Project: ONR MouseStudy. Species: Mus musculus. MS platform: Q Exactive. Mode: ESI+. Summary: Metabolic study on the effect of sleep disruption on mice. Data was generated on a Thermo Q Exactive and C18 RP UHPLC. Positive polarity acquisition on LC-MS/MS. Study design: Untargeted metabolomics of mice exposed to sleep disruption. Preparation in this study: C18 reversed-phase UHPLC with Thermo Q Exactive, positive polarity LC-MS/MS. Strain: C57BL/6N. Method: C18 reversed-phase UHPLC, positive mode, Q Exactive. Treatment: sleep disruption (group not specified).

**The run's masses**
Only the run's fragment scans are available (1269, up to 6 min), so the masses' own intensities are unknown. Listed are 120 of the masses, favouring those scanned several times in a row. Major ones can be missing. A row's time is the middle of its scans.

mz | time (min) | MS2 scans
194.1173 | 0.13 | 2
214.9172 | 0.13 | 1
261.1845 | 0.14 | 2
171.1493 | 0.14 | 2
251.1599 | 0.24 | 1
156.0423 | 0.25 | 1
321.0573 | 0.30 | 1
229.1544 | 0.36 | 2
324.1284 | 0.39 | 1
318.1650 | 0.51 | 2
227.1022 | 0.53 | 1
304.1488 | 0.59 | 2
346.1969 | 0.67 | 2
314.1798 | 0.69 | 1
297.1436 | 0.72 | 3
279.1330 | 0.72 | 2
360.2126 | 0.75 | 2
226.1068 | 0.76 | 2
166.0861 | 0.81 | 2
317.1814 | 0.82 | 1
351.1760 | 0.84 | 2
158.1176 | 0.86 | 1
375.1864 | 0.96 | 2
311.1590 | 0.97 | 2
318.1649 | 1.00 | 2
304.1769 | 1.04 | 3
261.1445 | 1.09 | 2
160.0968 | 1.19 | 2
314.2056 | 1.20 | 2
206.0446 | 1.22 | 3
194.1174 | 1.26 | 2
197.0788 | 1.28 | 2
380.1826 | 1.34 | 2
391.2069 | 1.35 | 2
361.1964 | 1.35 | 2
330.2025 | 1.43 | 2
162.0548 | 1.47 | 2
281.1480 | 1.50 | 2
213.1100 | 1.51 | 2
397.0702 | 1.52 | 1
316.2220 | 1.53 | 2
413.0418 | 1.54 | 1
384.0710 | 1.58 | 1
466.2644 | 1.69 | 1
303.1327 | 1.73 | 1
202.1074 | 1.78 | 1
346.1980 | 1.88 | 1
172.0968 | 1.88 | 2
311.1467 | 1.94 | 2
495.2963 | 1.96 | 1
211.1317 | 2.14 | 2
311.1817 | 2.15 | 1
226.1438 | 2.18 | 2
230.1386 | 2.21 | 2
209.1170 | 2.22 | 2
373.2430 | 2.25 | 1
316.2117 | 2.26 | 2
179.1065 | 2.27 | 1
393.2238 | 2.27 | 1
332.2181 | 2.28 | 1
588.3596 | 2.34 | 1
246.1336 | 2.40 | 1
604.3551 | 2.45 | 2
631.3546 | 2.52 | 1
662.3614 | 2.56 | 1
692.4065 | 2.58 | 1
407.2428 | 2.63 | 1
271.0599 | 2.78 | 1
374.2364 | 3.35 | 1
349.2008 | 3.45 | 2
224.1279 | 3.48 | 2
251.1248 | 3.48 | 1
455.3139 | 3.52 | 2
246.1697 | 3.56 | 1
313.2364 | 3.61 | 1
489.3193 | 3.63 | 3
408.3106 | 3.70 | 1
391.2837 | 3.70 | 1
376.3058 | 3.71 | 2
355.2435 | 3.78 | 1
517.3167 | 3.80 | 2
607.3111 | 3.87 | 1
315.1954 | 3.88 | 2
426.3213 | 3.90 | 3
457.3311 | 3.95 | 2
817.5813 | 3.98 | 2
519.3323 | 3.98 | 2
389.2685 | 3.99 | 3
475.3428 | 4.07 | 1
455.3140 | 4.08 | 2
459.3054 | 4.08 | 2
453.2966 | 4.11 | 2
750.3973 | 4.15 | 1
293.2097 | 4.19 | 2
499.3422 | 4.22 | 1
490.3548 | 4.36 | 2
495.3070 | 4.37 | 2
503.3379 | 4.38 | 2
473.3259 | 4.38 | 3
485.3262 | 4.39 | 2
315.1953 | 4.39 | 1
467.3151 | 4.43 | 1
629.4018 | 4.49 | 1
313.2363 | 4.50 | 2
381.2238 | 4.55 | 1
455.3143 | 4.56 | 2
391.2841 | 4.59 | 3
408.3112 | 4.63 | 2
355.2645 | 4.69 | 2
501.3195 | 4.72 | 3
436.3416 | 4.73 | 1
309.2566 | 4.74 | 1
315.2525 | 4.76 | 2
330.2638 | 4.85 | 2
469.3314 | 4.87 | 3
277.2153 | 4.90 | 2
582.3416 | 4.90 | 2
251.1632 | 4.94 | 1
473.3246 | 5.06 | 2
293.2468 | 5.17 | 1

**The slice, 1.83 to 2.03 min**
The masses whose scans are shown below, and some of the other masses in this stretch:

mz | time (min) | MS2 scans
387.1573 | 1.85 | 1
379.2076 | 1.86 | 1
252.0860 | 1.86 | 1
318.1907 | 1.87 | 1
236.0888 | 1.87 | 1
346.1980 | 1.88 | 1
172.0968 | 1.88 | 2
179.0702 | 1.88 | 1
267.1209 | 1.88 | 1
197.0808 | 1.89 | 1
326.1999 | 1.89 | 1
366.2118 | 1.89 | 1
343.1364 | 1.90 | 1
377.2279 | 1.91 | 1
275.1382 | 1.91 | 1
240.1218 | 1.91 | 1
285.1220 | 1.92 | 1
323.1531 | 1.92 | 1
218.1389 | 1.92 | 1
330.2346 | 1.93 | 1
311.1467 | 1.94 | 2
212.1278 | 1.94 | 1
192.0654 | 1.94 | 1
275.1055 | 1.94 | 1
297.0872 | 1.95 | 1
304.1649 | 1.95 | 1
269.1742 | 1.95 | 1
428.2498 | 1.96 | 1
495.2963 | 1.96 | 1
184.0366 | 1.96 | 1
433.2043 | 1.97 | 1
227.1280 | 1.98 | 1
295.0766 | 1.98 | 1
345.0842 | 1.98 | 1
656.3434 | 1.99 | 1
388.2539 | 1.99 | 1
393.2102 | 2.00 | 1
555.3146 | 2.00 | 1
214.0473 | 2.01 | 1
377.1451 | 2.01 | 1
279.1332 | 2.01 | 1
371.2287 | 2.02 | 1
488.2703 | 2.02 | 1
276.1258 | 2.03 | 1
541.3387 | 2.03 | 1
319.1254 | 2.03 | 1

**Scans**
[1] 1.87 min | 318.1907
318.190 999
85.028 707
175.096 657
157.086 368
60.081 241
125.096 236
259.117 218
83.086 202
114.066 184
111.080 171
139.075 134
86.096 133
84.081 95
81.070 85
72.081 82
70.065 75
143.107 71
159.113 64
[M+H]+ of CAR 8:1;O2, C15H27NO6 (rule-based lipid annotation).
Peak assignments:
  60.081 C3H10N+
  70.065 C4H8N+
  72.081 C4H10N+
  81.070 C6H9+
  83.086 C6H11+
  84.081 C5H10N+
  85.028 C4H5O2+
  86.096 C5H12N+
  111.080 C7H11O+
  125.096 C8H13O+
  139.075 C8H11O2+
  143.107 C8H15O2+
  157.086 C8H13O3+
  175.096 C8H15O4+
  259.117 C12H19O6+
  318.190 C15H28NO6+ precursor

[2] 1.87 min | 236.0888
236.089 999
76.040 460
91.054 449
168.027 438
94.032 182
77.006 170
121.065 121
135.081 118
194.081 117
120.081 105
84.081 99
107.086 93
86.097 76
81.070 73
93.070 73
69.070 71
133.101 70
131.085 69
Tentative composition C10H15NNaO4+.
Peak assignments:
  69.070 C5H9+
  76.040 C2H6NO2+
  81.070 C6H9+
  84.081 C5H10N+
  86.097 C5H12N+
  91.054 C7H7+
  93.070 C7H9+
  107.086 C8H11+
  120.081 C8H10N+
  121.065 C8H9O+
  135.081 C9H11O+
  168.027 C5H7NNaO4+
  194.081 C10H12NO3+
  236.089 C10H15NNaO4+ precursor

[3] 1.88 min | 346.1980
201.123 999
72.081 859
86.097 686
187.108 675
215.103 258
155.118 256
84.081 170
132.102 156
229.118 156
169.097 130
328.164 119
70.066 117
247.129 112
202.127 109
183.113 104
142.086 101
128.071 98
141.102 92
C15H28N3O6+; most likely C15H27N3O6 as [M+H]+. No structure assigned. Likely class: Polypeptides.
Candidates for C15H27N3O6 [M+H]+, with the chance of each:
  0.09 Val-Asp-Ile, CCC(C)C(NC(=O)C(CC(=O)O)NC(=O)C(N)C(C)C)C(=O)O
  0.07 Val-Asp-Leu, CC(C)CC(NC(=O)C(CC(=O)O)NC(=O)C(N)C(C)C)C(=O)O
  0.84 other
Peak assignments:
  70.066 C4H8N+
  72.081 C4H10N+
  84.081 C5H10N+
  86.097 C5H12N+
  128.071 C6H10NO2+
  132.102 C6H14NO2+
  141.102 C7H13N2O+
  142.086 C7H12NO2+
  155.118 C8H15N2O+
  169.097 C8H13N2O2+
  183.113 C9H15N2O2+
  187.108 C8H15N2O3+
  201.123 C9H17N2O3+
  215.103 C9H15N2O4+
  229.118 C10H17N2O4+
  247.129 C10H19N2O5+
  328.164 C15H24N2O6+•

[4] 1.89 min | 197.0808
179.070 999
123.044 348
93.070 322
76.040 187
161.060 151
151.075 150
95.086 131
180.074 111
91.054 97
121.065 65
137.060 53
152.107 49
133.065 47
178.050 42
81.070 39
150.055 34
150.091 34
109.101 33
C10H13O4+; most likely C10H12O4 as [M+H]+. No structure assigned.
Peak assignments:
  91.054 C7H7+
  93.070 C7H9+
  95.086 C7H11+
  121.065 C8H9O+
  123.044 C7H7O2+
  133.065 C9H9O+
  137.060 C8H9O2+
  151.075 C9H11O2+
  161.060 C10H9O2+
  179.070 C10H11O3+

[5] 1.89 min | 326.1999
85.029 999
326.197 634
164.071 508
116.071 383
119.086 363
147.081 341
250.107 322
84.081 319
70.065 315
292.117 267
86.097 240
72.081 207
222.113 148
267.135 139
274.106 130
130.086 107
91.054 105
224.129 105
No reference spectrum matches. Formula: undetermined. Fragments with one fitting formula: 119.086 C9H11+, 116.071 C5H10NO2+, 91.054 C7H7+, 86.097 C5H12N+, 85.029 C4H5O2+, 84.081 C5H10N+, 72.081 C4H10N+, 70.065 C4H8N+. Possible markers: 86.097 (leucine or isoleucine immonium), 84.081 (lysine or pipecolate immonium), 70.065 (proline immonium).

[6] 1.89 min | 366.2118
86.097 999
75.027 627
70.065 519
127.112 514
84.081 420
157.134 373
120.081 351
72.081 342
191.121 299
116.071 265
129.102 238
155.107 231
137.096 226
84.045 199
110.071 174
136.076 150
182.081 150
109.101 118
Tentative composition C17H28N5O4+. This spectrum alone may not be enough to confirm it.
Peak assignments:
  70.065 C4H8N+
  72.081 C4H10N+
  84.045 C4H6NO+
  84.081 C5H10N+
  86.097 C5H12N+
  109.101 C8H13+
  110.071 C5H8N3+
  116.071 C5H10NO2+
  120.081 C8H10N+
  127.112 C8H15O+
  129.102 C6H13N2O+
  136.076 C8H10NO+
  137.096 C9H13O+
  155.107 C9H15O2+
  157.134 C8H17N2O+
  182.081 C9H12NO3+

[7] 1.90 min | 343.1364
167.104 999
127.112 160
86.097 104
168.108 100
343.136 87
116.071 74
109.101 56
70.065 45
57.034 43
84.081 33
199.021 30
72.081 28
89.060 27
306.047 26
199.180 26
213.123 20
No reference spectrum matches. Formula: undetermined. Precursor loses C6H8O6 to 167.104. Fragments with one fitting formula: 116.071 C5H10NO2+, 109.101 C8H13+, 86.097 C5H12N+.

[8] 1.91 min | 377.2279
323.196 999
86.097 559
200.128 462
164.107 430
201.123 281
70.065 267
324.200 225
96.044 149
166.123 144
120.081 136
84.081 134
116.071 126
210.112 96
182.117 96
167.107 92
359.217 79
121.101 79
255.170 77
C17H33N2O7+; most likely C17H32N2O7 as [M+H]+. No structure assigned.
Peak assignments:
  70.065 C4H8N+
  84.081 C5H10N+
  86.097 C5H12N+
  96.044 C5H6NO+
  116.071 C5H10NO2+
  120.081 C8H10N+
  121.101 C9H13+
  164.107 C10H14NO+
  166.123 C10H16NO+
  167.107 C10H15O2+
  182.117 C10H16NO2+
  200.128 C10H18NO3+
  201.123 C9H17N2O3+
  255.170 C13H23N2O3+
  323.196 C17H27N2O4+
  359.217 C17H31N2O6+

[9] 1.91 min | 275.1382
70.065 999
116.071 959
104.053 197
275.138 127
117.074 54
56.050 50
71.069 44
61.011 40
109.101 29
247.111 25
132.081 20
Tentative composition C15H19N2O3+.
Candidates for C15H18N2O3 [M+H]+, with the chance of each:
  0.09 O=C(O)C1Cc2ccccc2CN1C(=O)C1CCCN1
  0.04 O=C(NC1(C(=O)O)Cc2ccccc2C1)C1CCCN1 (in silico)
  0.87 other
Peak assignments:
  56.050 C3H6N+
  70.065 C4H8N+
  116.071 C5H10NO2+
  275.138 C15H19N2O3+ precursor

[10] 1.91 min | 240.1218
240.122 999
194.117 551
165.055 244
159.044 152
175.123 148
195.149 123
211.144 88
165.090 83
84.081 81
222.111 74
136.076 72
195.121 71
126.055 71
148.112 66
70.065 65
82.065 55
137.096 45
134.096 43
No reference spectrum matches. Candidate ion formulas, none certain: C12H18NO4+, score 0.81. Top candidate: [M+H]+ of C12H17NO4. Assuming C12H18NO4+: assigned ions: 222.111 C12H16NO3+, 194.117 C11H16NO2+, 165.090 C10H13O2+, 165.055 C9H9O3+, 159.044 C10H7O2+, 148.112 C10H14N+, 137.096 C9H13O+, 136.076 C8H10NO+, 134.096 C9H12N+, 126.055 C6H8NO2+, 84.081 C5H10N+, 82.065 C5H8N+, 70.065 C4H8N+. Precursor loses H2O to 222.111, CH2O2 to 194.117, C2H5NO2 to 165.090.

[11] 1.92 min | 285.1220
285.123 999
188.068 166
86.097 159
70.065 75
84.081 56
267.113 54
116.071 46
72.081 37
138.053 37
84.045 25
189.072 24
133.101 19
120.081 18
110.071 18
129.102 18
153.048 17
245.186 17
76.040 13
The ion is C16H17N2O3+. A better scan would help confirm this.

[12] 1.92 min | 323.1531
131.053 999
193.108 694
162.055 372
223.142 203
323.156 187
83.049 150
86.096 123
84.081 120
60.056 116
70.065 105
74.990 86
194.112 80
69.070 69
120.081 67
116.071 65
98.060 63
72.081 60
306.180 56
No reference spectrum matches. Candidate ion formulas, none certain: C15H23N4O2S+, score 0.14. Fragments with one fitting formula: 120.081 C8H10N+, 116.071 C5H10NO2+, 98.060 C5H8NO+, 86.096 C5H12N+, 84.081 C5H10N+, 83.049 C5H7O+, 72.081 C4H10N+, 70.065 C4H8N+, 69.070 C5H9+.

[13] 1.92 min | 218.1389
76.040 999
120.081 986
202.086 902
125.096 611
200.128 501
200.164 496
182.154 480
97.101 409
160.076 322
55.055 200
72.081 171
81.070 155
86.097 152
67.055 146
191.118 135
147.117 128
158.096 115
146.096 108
The ion is C10H20NO4+. Likely class: Carboxylic acids and derivatives.
Peak assignments:
  55.055 C4H7+
  67.055 C5H7+
  72.081 C4H10N+
  76.040 C2H6NO2+
  81.070 C6H9+
  86.097 C5H12N+
  97.101 C7H13+
  120.081 C8H10N+
  125.096 C8H13O+
  146.096 C10H12N+
  200.128 C10H18NO3+

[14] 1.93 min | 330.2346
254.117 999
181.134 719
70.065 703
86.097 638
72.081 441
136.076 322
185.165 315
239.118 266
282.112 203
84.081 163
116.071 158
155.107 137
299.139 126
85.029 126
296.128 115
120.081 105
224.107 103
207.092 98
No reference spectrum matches. Formula: undetermined. Fragments with one fitting formula: 120.081 C8H10N+, 116.071 C5H10NO2+, 86.097 C5H12N+, 85.029 C4H5O2+, 84.081 C5H10N+, 72.081 C4H10N+, 70.065 C4H8N+. Possible markers: 86.097 (leucine or isoleucine immonium), 84.081 (lysine or pipecolate immonium), 70.065 (proline immonium).

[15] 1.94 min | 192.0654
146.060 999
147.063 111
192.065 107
Tentatively 5-hydroxyindole-3-acetic acid, O=C(O)Cc1c[nH]c2ccc(O)cc12 (C10H9NO3, [M+H]+).
Candidates for C10H9NO3 [M+H]+, with the chance of each:
  0.52 5-hydroxyindole-3-acetic acid, O=C(O)Cc1c[nH]c2ccc(O)cc12
  0.04 (2-oxo-2,3-dihydro-1H-indol-3-yl)acetic acid, O=C(O)CC1C(O)=Nc2ccccc21
  0.44 other
Peak assignments:
  146.060 C9H8NO+
  192.065 C10H10NO3+ precursor

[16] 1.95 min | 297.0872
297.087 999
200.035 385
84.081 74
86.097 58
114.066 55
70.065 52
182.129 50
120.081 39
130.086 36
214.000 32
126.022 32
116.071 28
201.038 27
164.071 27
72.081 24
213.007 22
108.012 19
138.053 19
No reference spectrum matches. Formula: undetermined. Fragments with one fitting formula: 116.071 C5H10NO2+, 86.097 C5H12N+, 84.081 C5H10N+, 72.081 C4H10N+, 70.065 C4H8N+. Possible markers: 86.097 (leucine or isoleucine immonium), 84.081 (lysine or pipecolate immonium).

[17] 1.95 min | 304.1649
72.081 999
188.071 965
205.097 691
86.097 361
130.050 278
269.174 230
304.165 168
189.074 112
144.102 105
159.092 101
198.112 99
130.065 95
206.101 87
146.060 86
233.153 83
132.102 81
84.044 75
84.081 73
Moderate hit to Val-trp, CC(C)C(N)C(=O)NC(Cc1c[nH]c2ccccc12)C(=O)O; C16H21N3O3 as [M+H]+. The formula is firmer than the structure. (Organic acids and derivatives / Carboxylic acids and derivatives).
Peak assignments:
  72.081 C4H10N+
  84.044 C4H6NO+
  84.081 C5H10N+
  86.097 C5H12N+
  130.065 C9H8N+
  144.102 C7H14NO2+
  146.060 C9H8NO+
  159.092 C10H11N2+
  188.071 C11H10NO2+
  205.097 C11H13N2O2+
  304.165 C16H22N3O3+ precursor

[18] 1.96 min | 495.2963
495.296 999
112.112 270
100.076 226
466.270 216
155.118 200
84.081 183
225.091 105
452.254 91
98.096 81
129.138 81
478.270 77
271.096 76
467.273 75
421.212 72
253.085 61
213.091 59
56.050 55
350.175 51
C28H39N4O4+; most likely C28H38N4O4 as [M+H]+. No structure assigned. Likely class: Macrolactams.
Candidates for C28H38N4O4 [M+H]+, with the chance of each:
  0.18 O=C1CC2NCCCNCCCCN(CCCN1)C(=O)CCc1ccc(O)c(c1)Oc1ccc2cc1 (in silico)
  0.82 other
Peak assignments:
  56.050 C3H6N+
  84.081 C5H10N+
  98.096 C6H12N+
  100.076 C5H10NO+
  112.112 C7H14N+
  129.138 C7H17N2+
  155.118 C8H15N2O+
  213.091 C14H13O2+
  225.091 C15H13O2+
  253.085 C16H13O3+
  271.096 C16H15O4+
  350.175 C22H24NO3+
  421.212 C25H29N2O4+
  452.254 C26H34N3O4+
  466.270 C27H36N3O4+
  478.270 C28H36N3O4+
  495.296 C28H39N4O4+ precursor

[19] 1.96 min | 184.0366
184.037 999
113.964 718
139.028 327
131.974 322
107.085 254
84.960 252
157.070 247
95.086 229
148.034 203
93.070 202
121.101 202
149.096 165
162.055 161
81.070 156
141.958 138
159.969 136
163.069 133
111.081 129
Likely inorganic or metal-containing ion. A better scan would help confirm this.

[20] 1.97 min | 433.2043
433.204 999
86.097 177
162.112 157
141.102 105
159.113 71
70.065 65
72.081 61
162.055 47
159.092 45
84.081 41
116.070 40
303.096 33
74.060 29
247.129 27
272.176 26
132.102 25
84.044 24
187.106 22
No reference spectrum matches. Formula: undetermined. Fragments with one fitting formula: 116.070 C5H10NO2+, 86.097 C5H12N+, 84.081 C5H10N+, 84.044 C4H6NO+, 74.060 C3H8NO+, 72.081 C4H10N+, 70.065 C4H8N+. Possible markers: 86.097 (leucine or isoleucine immonium), 84.081 (lysine or pipecolate immonium), 70.065 (proline immonium).

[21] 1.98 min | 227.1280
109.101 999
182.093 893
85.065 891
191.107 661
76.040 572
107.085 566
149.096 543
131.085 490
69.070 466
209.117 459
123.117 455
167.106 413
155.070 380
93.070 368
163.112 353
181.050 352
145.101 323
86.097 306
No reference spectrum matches. Formula: undetermined. Precursor loses H2O to 209.117, 2 H2O to 191.107, C2H4O2 to 167.106, CH2O2 + H2O to 163.112. Fragments with one fitting formula: 123.117 C9H15+, 109.101 C8H13+, 107.085 C8H11+, 93.070 C7H9+, 86.097 C5H12N+, 85.065 C5H9O+, 76.040 C2H6NO2+, 69.070 C5H9+. Possible markers: 86.097 (leucine or isoleucine immonium).

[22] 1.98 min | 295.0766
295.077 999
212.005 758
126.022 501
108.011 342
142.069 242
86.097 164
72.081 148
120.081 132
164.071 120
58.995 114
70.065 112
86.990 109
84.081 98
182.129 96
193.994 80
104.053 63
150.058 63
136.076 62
C10H19N2O4S2+; most likely C10H18N2O4S2 as [M+H]+. No structure assigned.
Candidates for C10H18N2O4S2 [M+H]+, with the chance of each:
  0.48 CCC(C)C1=NC(C(=O)NCCS(=O)(=O)O)CS1
  0.52 other
Peak assignments:
  58.995 C2H3S+
  70.065 C4H8N+
  72.081 C4H10N+
  84.081 C5H10N+
  86.097 C5H12N+
  86.990 C3H3OS+
  104.053 C4H10NS+
  108.011 C2H6NO2S+
  120.081 C8H10N+
  126.022 C2H8NO3S+
  136.076 C8H10NO+
  142.069 C7H12NS+
  150.058 C5H12NO2S+
  164.071 C9H10NO2+
  193.994 C5H8NO3S2+
  212.005 C5H10NO4S2+
  295.077 C10H19N2O4S2+ precursor

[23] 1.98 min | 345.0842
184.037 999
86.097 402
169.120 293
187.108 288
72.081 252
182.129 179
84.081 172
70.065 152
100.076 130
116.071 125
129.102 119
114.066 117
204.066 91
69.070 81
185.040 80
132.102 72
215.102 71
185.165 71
The ion is C18H14N2NaO4+. Another ion of the same compound would help confirm this.

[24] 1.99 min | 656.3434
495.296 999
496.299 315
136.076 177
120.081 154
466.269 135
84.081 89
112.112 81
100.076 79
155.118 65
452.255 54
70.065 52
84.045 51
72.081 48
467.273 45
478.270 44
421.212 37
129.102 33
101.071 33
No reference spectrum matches. Formula: undetermined. Fragments with one fitting formula: 120.081 C8H10N+, 112.112 C7H14N+, 84.081 C5H10N+, 84.045 C4H6NO+, 70.065 C4H8N+. Possible markers: 120.081 (phenylalanine immonium).

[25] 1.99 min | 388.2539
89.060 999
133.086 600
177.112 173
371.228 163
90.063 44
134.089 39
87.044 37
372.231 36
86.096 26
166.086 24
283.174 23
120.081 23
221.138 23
[M+NH4]+ of C16H34O9, probably Octaethylene glycol, OCCOCCOCCOCCOCCOCCOCCOCCO. Likely class: Organooxygen compounds.
Candidates for C16H34O9 [M+NH4]+, with the chance of each:
  0.89 Octaethylene glycol, OCCOCCOCCOCCOCCOCCOCCOCCO
  0.11 other
Peak assignments:
  89.060 C4H9O2+
  133.086 C6H13O3+
  177.112 C8H17O4+
  371.228 C16H35O9+

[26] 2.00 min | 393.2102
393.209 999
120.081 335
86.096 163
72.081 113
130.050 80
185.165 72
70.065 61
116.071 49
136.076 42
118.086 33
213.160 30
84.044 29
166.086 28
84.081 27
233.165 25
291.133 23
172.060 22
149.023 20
Elutes with scan 25, and together they fit one molecule, C16H34O9, as [M+NH4]+ there and [M+Na]+ here. From this scan alone: Tentative composition C17H30N4NaO5+. This spectrum alone may not be enough to confirm it.
Peak assignments:
  70.065 C4H8N+
  72.081 C4H10N+
  84.044 C4H6NO+
  84.081 C5H10N+
  86.096 C5H12N+
  116.071 C5H10NO2+
  118.086 C5H12NO2+
  120.081 C8H10N+
  130.050 C5H8NO3+
  136.076 C8H10NO+
  149.023 C8H5O3+
  166.086 C9H12NO2+
  172.060 C7H10NO4+
  185.165 C10H21N2O+
  213.160 C11H21N2O2+
  233.165 C14H21N2O+
  393.209 C17H30N4NaO5+ precursor

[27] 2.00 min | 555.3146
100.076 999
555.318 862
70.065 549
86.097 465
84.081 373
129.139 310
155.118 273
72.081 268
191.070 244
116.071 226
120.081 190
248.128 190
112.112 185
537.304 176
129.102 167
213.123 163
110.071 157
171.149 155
C30H43N4O6+; most likely C30H42N4O6 as [M+H]+. No structure assigned. A better scan would help confirm this.
Peak assignments:
  70.065 C4H8N+
  72.081 C4H10N+
  84.081 C5H10N+
  86.097 C5H12N+
  100.076 C5H10NO+
  110.071 C5H8N3+
  112.112 C7H14N+
  116.071 C5H10NO2+
  120.081 C8H10N+
  129.102 C6H13N2O+
  129.139 C7H17N2+
  155.118 C8H15N2O+
  171.149 C9H19N2O+
  191.070 C11H11O3+
  213.123 C10H17N2O3+
  248.128 C14H18NO3+
  537.304 C30H41N4O5+
  555.318 C30H43N4O6+ precursor

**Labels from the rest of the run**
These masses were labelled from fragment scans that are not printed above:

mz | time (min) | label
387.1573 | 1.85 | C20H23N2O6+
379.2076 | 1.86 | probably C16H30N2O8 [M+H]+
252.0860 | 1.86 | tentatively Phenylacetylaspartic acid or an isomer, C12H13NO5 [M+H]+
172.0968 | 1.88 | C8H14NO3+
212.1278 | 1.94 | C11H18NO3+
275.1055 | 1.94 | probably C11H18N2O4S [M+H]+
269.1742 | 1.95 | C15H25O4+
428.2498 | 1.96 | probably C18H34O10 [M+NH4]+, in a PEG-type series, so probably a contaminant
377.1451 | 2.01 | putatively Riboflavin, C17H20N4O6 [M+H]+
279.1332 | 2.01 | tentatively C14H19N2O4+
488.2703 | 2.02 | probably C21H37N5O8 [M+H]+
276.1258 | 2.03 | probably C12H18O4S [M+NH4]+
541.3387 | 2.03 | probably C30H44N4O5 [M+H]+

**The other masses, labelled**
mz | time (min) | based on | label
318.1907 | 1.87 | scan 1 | CAR 8:1;O2, C15H27NO6 [M+H]+
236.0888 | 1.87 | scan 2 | tentatively C10H15NNaO4+
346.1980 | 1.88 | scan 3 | probably C15H27N3O6 [M+H]+
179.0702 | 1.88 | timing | probably [M+H-H2O]+ of the molecule that gives 197.0808 (C10H12O4)
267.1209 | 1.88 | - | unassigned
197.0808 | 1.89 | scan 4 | probably C10H12O4 [M+H]+
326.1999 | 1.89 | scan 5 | unassigned
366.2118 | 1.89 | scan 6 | tentatively C17H28N5O4+
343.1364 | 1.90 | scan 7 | unassigned
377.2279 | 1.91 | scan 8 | probably C17H32N2O7 [M+H]+
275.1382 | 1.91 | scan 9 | tentatively C15H19N2O3+
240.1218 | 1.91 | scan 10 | unassigned
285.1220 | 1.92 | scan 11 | probably C16H17N2O3+
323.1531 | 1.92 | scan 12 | unassigned
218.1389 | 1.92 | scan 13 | C10H20NO4+
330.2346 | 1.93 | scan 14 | unassigned
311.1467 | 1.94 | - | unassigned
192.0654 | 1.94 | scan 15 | tentatively 5-hydroxyindole-3-acetic acid, C10H9NO3 [M+H]+
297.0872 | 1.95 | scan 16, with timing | probably [M+Na]+ of the molecule that gives 275.1055 (C11H18N2O4S)
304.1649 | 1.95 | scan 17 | tentatively Val-trp or an isomer, C16H21N3O3 [M+H]+
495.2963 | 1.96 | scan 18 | probably C28H38N4O4 [M+H]+
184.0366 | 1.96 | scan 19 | probably an inorganic or metal-containing ion
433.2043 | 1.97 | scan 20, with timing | probably [M+Na]+ of the molecule that gives 428.2498 (C18H34O10), in a PEG-type series, so probably a contaminant
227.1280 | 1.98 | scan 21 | unassigned
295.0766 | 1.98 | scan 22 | probably C10H18N2O4S2 [M+H]+
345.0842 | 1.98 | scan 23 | probably C18H14N2NaO4+
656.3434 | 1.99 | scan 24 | unassigned
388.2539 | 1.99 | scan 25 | likely Octaethylene glycol, C16H34O9 [M+NH4]+, usually a lab contaminant
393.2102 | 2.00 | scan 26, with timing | tentatively C17H30N4NaO5+, though it may just be [M+Na]+ of the molecule that gives 388.2539 (likely Octaethylene glycol), usually a lab contaminant
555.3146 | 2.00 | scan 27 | probably C30H42N4O6 [M+H]+
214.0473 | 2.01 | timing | probably [M+Na]+ of the molecule that gives 192.0654 (tentatively 5-hydroxyindole-3-acetic acid)
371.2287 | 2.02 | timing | probably [M+H]+ of the molecule that gives 388.2539 (likely Octaethylene glycol), usually a lab contaminant
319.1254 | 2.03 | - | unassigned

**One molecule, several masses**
- At 1.89 min, 2 masses probably come from one molecule, C10H12O4: 197.0808 [M+H]+ and 179.0702 [M+H-H2O]+.
- At 1.94 min, 2 masses probably come from one molecule, tentatively 5-hydroxyindole-3-acetic acid (C10H9NO3): 192.0654 [M+H]+ and 214.0473 [M+Na]+.
- At 1.94 min, 2 masses probably come from one molecule, C11H18N2O4S: 275.1055 [M+H]+ and 297.0872 [M+Na]+.
- At 1.96 min, 2 masses probably come from one molecule, C18H34O10, in a PEG-type series, so probably a contaminant: 428.2498 [M+NH4]+ and 433.2043 [M+Na]+.
- At 1.99 min, 2 masses probably come from one molecule, likely Octaethylene glycol (C16H34O9), usually a lab contaminant: 388.2539 [M+NH4]+ and 371.2287 [M+H]+.